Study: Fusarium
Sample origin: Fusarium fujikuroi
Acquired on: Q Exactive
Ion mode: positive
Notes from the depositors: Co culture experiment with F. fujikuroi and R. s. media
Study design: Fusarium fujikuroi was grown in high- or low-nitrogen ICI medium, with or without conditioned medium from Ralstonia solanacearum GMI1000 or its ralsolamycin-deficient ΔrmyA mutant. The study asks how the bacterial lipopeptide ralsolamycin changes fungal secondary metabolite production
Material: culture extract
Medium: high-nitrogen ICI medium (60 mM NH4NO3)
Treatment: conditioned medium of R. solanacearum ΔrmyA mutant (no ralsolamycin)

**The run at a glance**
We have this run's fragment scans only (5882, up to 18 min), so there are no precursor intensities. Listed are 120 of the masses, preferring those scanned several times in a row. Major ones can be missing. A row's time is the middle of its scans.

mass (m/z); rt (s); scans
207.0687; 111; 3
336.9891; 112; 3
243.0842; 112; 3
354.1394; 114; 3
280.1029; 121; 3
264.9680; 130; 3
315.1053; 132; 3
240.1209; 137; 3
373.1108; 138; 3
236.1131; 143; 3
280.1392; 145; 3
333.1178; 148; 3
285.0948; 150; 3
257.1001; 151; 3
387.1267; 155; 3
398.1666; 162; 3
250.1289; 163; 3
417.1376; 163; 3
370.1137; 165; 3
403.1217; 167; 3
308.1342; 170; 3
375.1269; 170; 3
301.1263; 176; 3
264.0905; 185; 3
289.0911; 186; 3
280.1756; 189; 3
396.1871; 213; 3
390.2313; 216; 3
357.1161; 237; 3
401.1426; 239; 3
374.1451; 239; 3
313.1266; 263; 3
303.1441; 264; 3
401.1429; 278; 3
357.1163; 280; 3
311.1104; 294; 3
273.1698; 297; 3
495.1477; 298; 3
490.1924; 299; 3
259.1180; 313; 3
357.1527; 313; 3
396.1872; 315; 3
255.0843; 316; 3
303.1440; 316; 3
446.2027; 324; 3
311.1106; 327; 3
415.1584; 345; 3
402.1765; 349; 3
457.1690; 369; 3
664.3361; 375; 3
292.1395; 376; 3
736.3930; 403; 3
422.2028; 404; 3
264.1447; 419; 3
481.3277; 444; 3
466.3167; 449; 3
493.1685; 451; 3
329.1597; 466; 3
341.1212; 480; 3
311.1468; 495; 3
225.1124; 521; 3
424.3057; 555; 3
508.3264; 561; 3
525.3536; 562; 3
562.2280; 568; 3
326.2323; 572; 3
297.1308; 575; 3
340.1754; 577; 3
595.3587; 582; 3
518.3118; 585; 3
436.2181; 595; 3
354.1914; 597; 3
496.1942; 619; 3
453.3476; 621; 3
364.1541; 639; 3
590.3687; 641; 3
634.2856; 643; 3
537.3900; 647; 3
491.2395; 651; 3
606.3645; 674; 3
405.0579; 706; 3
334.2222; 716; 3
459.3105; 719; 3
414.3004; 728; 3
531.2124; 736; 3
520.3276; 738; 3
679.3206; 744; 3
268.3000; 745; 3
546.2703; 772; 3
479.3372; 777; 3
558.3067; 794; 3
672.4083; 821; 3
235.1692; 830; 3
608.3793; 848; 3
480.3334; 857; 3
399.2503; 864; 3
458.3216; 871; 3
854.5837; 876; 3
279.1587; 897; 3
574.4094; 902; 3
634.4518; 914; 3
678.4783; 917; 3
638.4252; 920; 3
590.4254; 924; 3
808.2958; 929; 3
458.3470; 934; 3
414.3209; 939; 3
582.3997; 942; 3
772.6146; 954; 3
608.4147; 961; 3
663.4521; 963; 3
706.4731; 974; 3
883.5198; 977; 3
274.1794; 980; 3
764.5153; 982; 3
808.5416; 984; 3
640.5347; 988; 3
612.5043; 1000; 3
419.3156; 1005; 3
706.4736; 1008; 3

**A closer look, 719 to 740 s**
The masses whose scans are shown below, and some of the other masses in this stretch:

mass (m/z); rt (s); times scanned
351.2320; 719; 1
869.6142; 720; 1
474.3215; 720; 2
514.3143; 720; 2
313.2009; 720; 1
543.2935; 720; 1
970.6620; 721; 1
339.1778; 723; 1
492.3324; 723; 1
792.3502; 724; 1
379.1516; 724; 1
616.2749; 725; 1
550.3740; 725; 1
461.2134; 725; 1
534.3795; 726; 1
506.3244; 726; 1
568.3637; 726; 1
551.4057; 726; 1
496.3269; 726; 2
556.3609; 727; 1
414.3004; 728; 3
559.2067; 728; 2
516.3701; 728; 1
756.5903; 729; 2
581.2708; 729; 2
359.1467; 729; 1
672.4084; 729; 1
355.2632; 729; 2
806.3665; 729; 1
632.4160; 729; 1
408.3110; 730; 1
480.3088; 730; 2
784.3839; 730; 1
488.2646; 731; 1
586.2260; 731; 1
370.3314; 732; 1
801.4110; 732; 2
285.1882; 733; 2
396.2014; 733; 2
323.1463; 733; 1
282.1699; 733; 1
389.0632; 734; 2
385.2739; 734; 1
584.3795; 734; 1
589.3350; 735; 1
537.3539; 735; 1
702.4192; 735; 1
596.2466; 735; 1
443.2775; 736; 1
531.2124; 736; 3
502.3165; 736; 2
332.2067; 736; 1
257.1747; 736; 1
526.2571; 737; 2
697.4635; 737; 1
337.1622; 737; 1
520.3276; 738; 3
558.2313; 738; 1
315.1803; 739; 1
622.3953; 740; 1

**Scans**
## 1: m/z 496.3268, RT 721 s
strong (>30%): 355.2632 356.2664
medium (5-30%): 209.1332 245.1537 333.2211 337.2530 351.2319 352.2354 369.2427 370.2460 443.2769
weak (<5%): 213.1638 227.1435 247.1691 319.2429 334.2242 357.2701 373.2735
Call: Ion C27H46NO7+, likely [M+NH4]+ of C27H42O7; structure open. Likely class: Steroids and steroid derivatives.
Candidates for C27H42O7 [M+NH4]+, with the chance of each: CC(=O)C(=O)OC1CCC2(C)C(C1)CC(O)C1C2CC(O)C2(C)C(C(C)CCC(=O)O)CCC12, p=16%; something else, p=84%
Peak formulas, by exact mass: 369.2427 C24H33O3+; 355.2632 C24H35O2+; 352.2354 C16H34NO7+; 351.2319 C24H31O2+; 337.2530 C24H33O+; 334.2242 C16H32NO6+; 333.2211 C24H29O+; 245.1537 C16H21O2+; 209.1332 C16H17+

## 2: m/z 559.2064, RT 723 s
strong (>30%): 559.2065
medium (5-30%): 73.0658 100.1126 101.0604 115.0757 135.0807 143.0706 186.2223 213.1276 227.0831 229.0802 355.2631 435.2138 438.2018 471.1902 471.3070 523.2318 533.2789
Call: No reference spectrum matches. No confident formula. Neutral losses: HCl to 523.2318. Fragments with one fitting formula: 101.0604 C5H9O2+, 100.1126 C6H14N+, 73.0658 C4H9O+.

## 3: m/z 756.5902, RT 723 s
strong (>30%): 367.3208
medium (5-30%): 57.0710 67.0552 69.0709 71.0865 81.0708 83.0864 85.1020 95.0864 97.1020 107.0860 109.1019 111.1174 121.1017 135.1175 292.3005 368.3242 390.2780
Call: Ion C43H83NO7P+, likely [M+H]+ of C43H82NO7P; structure open. Likely class: Glycerophospholipids.
Peak formulas, by exact mass: 390.2780 C20H41NO4P+; 367.3208 C23H43O3+; 292.3005 C20H38N+; 135.1175 C10H15+; 121.1017 C9H13+; 111.1174 C8H15+; 109.1019 C8H13+; 107.0860 C8H11+; 97.1020 C7H13+; 95.0864 C7H11+; 85.1020 C6H13+; 83.0864 C6H11+; 81.0708 C6H9+; 71.0865 C5H11+; 69.0709 C5H9+; 67.0552 C5H7+; 57.0710 C4H9+

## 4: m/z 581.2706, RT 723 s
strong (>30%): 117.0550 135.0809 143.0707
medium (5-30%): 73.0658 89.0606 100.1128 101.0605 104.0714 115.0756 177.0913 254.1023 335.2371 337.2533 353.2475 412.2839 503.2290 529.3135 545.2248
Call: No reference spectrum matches. No confident formula. Fragments with one fitting formula: 117.0550 C5H9O3+, 104.0714 C4H10NO2+, 101.0605 C5H9O2+, 100.1128 C6H14N+, 89.0606 C4H9O2+, 73.0658 C4H9O+. Often a marker: 89.0606 (polyethylene glycol unit); isomers are possible.

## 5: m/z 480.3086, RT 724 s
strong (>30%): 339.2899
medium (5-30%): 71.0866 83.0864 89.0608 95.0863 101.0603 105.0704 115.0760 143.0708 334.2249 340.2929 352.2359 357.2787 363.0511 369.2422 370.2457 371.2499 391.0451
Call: LPE 18:1, C23H46NO7P, [M+H]+; lysophosphatidylethanolamine by its class-specific fragments.
Peak formulas, by exact mass: 369.2422 C17H38O6P+; 339.2899 C21H39O3+; 115.0760 C6H11O2+; 105.0704 C8H9+; 101.0603 C5H9O2+; 95.0863 C7H11+; 89.0608 C4H9O2+; 83.0864 C6H11+; 71.0866 C5H11+

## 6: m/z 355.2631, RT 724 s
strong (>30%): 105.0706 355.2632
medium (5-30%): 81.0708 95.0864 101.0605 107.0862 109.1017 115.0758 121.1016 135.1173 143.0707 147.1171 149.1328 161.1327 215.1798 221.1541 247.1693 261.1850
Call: Ion formula C24H35O2+; adduct and structure open.
Peak formulas, by exact mass: 355.2632 precursor; 261.1850 C17H25O2+; 247.1693 C16H23O2+; 221.1541 C14H21O2+; 215.1798 C16H23+; 161.1327 C12H17+; 149.1328 C11H17+; 147.1171 C11H15+; 135.1173 C10H15+; 121.1016 C9H13+; 115.0758 C6H11O2+; 109.1017 C8H13+; 107.0862 C8H11+; 105.0706 C8H9+; 101.0605 C5H9O2+; 95.0864 C7H11+; 81.0708 C6H9+

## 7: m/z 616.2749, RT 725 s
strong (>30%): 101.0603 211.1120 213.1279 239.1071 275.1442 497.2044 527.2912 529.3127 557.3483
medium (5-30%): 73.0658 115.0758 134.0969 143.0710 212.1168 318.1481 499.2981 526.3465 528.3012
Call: Ion C32H42NO11+, likely [M+H]+ of C32H41NO11; structure open. A better scan would help confirm this.
Peak formulas, by exact mass: 528.3012 C30H42NO7+; 527.2912 C30H41NO7+•; 499.2981 C29H41NO6+•; 497.2044 C24H33O11+; 275.1442 C20H19O+; 239.1071 C16H15O2+; 213.1279 C15H17O+; 211.1120 C15H15O+; 134.0969 C9H12N+; 115.0758 C6H11O2+; 101.0603 C5H9O2+; 73.0658 C4H9O+

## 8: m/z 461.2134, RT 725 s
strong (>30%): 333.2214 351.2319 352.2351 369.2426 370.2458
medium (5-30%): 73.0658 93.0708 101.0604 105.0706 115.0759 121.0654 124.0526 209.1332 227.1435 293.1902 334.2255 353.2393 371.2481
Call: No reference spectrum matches. No confident formula. Fragments with one fitting formula: 105.0706 C8H9+, 101.0604 C5H9O2+, 93.0708 C7H9+, 73.0658 C4H9O+.

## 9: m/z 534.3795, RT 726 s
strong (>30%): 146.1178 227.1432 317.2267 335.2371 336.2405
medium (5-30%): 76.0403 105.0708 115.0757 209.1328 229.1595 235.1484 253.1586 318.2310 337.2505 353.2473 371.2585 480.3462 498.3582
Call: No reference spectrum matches. No confident formula. Fragments with one fitting formula: 105.0708 C8H9+, 76.0403 C2H6NO2+.

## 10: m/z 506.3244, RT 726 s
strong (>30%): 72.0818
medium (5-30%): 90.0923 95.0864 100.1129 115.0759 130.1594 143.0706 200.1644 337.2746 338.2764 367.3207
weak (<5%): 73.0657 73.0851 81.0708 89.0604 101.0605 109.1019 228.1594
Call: Ion C25H49NO7P+, likely [M+H]+ of C25H48NO7P; structure open. Likely class: Glycerophospholipids.
Candidates for C25H48NO7P [M+H]+, with the chance of each: CCCCCC=CCC=CCCCCCCCC(=O)OC(CO)COP(=O)(O)OCCN(C)C, p=14%; CCCCCC=CCC=CCCCCCCCC(=O)OCC(O)COP(=O)(O)OCCN(C)C (in silico), p=10%; something else, p=76%
Peak formulas, by exact mass: 367.3207 C23H43O3+; 337.2746 C21H37O3+; 228.1594 C12H22NO3+; 200.1644 C11H22NO2+; 130.1594 C8H20N+; 115.0759 C6H11O2+; 101.0605 C5H9O2+; 100.1129 C6H14N+; 95.0864 C7H11+; 90.0923 C4H12NO+; 81.0708 C6H9+; 73.0657 C4H9O+; 72.0818 C4H10N+

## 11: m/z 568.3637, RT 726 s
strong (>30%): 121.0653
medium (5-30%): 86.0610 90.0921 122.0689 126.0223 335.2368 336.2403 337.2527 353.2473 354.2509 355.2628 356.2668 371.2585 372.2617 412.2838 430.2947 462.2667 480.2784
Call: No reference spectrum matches. No confident formula. Fragments with one fitting formula: 90.0921 C4H12NO+, 86.0610 C4H8NO+.

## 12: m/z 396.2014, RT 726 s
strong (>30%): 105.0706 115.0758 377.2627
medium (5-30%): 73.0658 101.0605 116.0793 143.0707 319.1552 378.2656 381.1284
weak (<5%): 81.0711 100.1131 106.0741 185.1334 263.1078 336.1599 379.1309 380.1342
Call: Tentative composition C20H30NO7+.
Peak formulas, by exact mass: 319.1552 C18H23O5+; 115.0758 C6H11O2+; 105.0706 C8H9+; 101.0605 C5H9O2+; 73.0658 C4H9O+

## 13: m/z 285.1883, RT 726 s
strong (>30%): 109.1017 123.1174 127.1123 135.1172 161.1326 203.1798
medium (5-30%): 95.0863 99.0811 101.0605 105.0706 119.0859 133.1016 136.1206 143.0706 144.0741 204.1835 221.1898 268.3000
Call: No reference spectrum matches. Formula candidates: C16H29O2S+, score 0.21. Fragments with one fitting formula: 135.1172 C10H15+, 123.1174 C9H15+, 109.1017 C8H13+, 101.0605 C5H9O2+, 95.0863 C7H11+.

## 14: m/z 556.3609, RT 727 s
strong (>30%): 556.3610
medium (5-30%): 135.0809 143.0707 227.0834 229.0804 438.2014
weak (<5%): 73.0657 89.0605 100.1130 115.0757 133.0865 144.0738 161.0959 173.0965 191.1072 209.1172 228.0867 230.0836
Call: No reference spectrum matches. Formula candidates: C26H55NO9P+, score 0.45. Fragments with one fitting formula: 100.1130 C6H14N+, 89.0605 C4H9O2+, 73.0657 C4H9O+. Often a marker: 89.0605 (polyethylene glycol unit); isomers are possible.

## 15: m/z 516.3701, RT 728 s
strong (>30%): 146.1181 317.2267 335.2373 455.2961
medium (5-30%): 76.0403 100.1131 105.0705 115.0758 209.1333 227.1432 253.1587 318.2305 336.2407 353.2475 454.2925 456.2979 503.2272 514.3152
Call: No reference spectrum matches. No confident formula. Fragments with one fitting formula: 105.0705 C8H9+, 100.1131 C6H14N+, 76.0403 C2H6NO2+.

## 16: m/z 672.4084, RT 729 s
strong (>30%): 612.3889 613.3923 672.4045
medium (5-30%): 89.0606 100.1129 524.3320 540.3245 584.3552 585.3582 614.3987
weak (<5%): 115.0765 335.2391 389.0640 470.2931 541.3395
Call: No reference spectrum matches. No confident formula. Neutral losses: C2H4O2 to 612.3889. Fragments with one fitting formula: 100.1129 C6H14N+, 89.0606 C4H9O2+.

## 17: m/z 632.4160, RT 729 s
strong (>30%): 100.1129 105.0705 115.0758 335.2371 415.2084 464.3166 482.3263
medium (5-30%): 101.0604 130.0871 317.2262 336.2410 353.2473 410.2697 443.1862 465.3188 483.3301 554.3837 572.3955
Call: Tentative composition C36H58NO8+.
Peak formulas, by exact mass: 572.3955 C34H54NO6+; 482.3263 C30H44NO4+; 464.3166 C27H44O6+•; 410.2697 C26H36NO3+; 353.2473 C24H33O2+; 335.2371 C24H31O+; 317.2262 C24H29+; 130.0871 C6H12NO2+; 115.0758 C6H11O2+; 105.0705 C8H9+; 101.0604 C5H9O2+; 100.1129 C6H14N+

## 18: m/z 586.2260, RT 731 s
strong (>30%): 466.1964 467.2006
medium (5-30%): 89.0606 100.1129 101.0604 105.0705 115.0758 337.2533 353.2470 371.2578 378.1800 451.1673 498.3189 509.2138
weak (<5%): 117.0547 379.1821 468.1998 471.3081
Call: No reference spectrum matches. No confident formula. Fragments with one fitting formula: 105.0705 C8H9+, 101.0604 C5H9O2+, 100.1129 C6H14N+, 89.0606 C4H9O2+.

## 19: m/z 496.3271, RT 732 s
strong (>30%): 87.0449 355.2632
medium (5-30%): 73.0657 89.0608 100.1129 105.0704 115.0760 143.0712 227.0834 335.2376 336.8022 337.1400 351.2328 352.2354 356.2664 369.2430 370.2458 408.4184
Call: Ion C27H46NO7+, likely [M+NH4]+ of C27H42O7; structure open. Likely class: Steroids and steroid derivatives.
Candidates for C27H42O7 [M+NH4]+, with the chance of each: CC(=O)C(=O)OC1CCC2(C)C(C1)CC(O)C1C2CC(O)C2(C)C(C(C)CCC(=O)O)CCC12, p=15%; something else, p=85%
Peak formulas, by exact mass: 369.2430 C24H33O3+; 355.2632 C24H35O2+; 352.2354 C16H34NO7+; 351.2328 C24H31O2+; 335.2376 C24H31O+; 115.0760 C6H11O2+; 105.0704 C8H9+; 87.0449 C4H7O2+; 73.0657 C4H9O+

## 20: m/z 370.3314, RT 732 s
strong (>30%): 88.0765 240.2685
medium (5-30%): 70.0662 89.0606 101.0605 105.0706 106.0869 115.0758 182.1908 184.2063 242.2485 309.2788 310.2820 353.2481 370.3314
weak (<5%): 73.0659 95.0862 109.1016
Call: Tentatively the lipid FA 18:1 amide of diethanolamine (C22H43NO3, [M+H]+).
Peak formulas, by exact mass: 370.3314 precursor; 309.2788 C20H37O2+; 242.2485 C15H32NO+; 240.2685 C16H34N+; 184.2063 C12H26N+; 182.1908 C12H24N+; 115.0758 C6H11O2+; 106.0869 C4H12NO2+; 105.0706 C8H9+; 101.0605 C5H9O2+; 95.0862 C7H11+; 88.0765 C4H10NO+; 70.0662 C4H8N+

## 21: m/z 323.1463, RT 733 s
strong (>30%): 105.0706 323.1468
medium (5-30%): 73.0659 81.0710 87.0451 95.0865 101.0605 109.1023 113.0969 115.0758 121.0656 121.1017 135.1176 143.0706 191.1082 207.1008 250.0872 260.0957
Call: Tentative composition C15H24NaO6+.
Peak formulas, by exact mass: 323.1468 precursor; 207.1008 C10H16NaO3+; 191.1082 C12H15O2+; 135.1176 C10H15+; 121.1017 C9H13+; 121.0656 C8H9O+; 115.0758 C6H11O2+; 113.0969 C7H13O+; 109.1023 C8H13+; 105.0706 C8H9+; 101.0605 C5H9O2+; 95.0865 C7H11+; 87.0451 C4H7O2+; 81.0710 C6H9+; 73.0659 C4H9O+

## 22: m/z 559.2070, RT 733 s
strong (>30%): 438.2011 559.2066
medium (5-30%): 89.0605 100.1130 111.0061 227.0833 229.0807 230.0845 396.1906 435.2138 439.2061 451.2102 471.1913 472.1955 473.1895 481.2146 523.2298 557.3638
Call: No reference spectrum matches. No confident formula. Fragments with one fitting formula: 100.1130 C6H14N+, 89.0605 C4H9O2+. Often a marker: 89.0605 (polyethylene glycol unit); isomers are possible.

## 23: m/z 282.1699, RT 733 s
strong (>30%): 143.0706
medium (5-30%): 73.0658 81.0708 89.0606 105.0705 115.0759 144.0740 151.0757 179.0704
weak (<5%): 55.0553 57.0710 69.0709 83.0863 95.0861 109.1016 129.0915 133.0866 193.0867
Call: Ion C15H24NO4+, likely [M+NH4]+ of C15H20O4; structure open.
Peak formulas, by exact mass: 179.0704 C10H11O3+; 151.0757 C9H11O2+; 115.0759 C6H11O2+; 105.0705 C8H9+; 95.0861 C7H11+; 81.0708 C6H9+; 73.0658 C4H9O+

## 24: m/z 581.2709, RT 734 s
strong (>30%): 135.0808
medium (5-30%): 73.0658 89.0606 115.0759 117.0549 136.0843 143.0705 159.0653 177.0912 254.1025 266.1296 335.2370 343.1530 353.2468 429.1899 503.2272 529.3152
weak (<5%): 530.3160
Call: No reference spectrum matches. No confident formula. Neutral losses: C6H6 to 503.2272. Fragments with one fitting formula: 117.0549 C5H9O3+, 89.0606 C4H9O2+, 73.0658 C4H9O+.

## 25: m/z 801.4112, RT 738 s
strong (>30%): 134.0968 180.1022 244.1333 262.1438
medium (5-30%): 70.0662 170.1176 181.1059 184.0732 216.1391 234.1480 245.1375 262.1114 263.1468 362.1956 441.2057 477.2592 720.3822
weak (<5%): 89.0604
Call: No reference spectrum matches. No confident formula. Fragments with one fitting formula: 134.0968 C9H12N+, 70.0662 C4H8N+.

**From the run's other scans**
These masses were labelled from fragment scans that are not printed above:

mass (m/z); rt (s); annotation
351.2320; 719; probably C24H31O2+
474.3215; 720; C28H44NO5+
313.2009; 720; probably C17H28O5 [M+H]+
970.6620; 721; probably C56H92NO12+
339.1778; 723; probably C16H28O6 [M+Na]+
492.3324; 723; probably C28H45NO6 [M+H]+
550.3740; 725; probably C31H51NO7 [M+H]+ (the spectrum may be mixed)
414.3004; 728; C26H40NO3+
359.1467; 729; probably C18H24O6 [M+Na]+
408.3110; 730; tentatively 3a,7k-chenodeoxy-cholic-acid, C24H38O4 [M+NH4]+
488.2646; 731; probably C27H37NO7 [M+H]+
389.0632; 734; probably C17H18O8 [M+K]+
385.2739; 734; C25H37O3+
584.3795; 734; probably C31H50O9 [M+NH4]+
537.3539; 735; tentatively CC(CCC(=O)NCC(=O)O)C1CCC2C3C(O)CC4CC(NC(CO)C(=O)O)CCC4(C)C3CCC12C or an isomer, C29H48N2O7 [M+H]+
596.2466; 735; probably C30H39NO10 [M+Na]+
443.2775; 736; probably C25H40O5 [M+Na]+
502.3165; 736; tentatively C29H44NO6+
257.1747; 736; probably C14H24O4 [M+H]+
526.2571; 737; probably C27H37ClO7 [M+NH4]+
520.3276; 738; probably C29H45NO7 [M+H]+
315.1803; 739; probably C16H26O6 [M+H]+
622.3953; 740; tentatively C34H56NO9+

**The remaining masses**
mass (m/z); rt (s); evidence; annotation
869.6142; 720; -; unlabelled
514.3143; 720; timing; probably [M+Na]+ of the molecule that gives 492.3324 (C28H45NO6)
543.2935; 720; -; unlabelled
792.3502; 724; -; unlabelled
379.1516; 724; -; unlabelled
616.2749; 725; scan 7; probably C32H41NO11 [M+H]+
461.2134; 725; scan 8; unlabelled
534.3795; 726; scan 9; unlabelled
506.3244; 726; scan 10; probably C25H48NO7P [M+H]+
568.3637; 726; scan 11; unlabelled
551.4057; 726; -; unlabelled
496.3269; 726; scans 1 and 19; probably C27H42O7 [M+NH4]+
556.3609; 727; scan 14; unlabelled
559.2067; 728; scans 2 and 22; unlabelled
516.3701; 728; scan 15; unlabelled
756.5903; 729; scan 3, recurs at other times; probably C43H82NO7P [M+H]+ (perhaps background, or a peak's tail)
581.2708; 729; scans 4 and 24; unlabelled
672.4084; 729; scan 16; unlabelled
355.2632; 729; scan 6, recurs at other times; C24H35O2+ (perhaps background, or a peak's tail)
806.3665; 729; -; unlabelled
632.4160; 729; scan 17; tentatively C36H58NO8+
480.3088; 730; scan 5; LPE 18:1, C23H46NO7P [M+H]+
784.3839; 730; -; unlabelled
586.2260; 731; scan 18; unlabelled
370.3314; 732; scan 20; tentatively FA 18:1 amide of diethanolamine, C22H43NO3 [M+H]+
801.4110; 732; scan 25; unlabelled
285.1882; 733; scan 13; unlabelled
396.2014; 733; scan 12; tentatively C20H30NO7+
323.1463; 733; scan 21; tentatively C15H24NaO6+
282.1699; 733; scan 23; probably C15H20O4 [M+NH4]+
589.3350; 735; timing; probably [M+Na]+ of the molecule that gives 584.3795 (C31H50O9)
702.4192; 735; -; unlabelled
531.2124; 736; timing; probably [M+Na]+ of the molecule that gives 526.2571 (C27H37ClO7)
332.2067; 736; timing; probably [M+NH4]+ of the molecule that gives 315.1803 (C16H26O6)
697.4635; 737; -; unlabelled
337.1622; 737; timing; probably [M+Na]+ of the molecule that gives 315.1803 (C16H26O6)
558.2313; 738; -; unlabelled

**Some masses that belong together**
- At 723 s, 2 masses probably come from one molecule, C28H45NO6: 492.3324 [M+H]+ and 514.3143 [M+Na]+.
- At 734 s, 2 masses probably come from one molecule, C31H50O9: 584.3795 [M+NH4]+ and 589.3350 [M+Na]+.
- At 737 s, 2 masses probably come from one molecule, C27H37ClO7: 526.2571 [M+NH4]+ and 531.2124 [M+Na]+.
- At 739 s, 3 masses probably come from one molecule, C16H26O6: 315.1803 [M+H]+, 337.1622 [M+Na]+ and 332.2067 [M+NH4]+.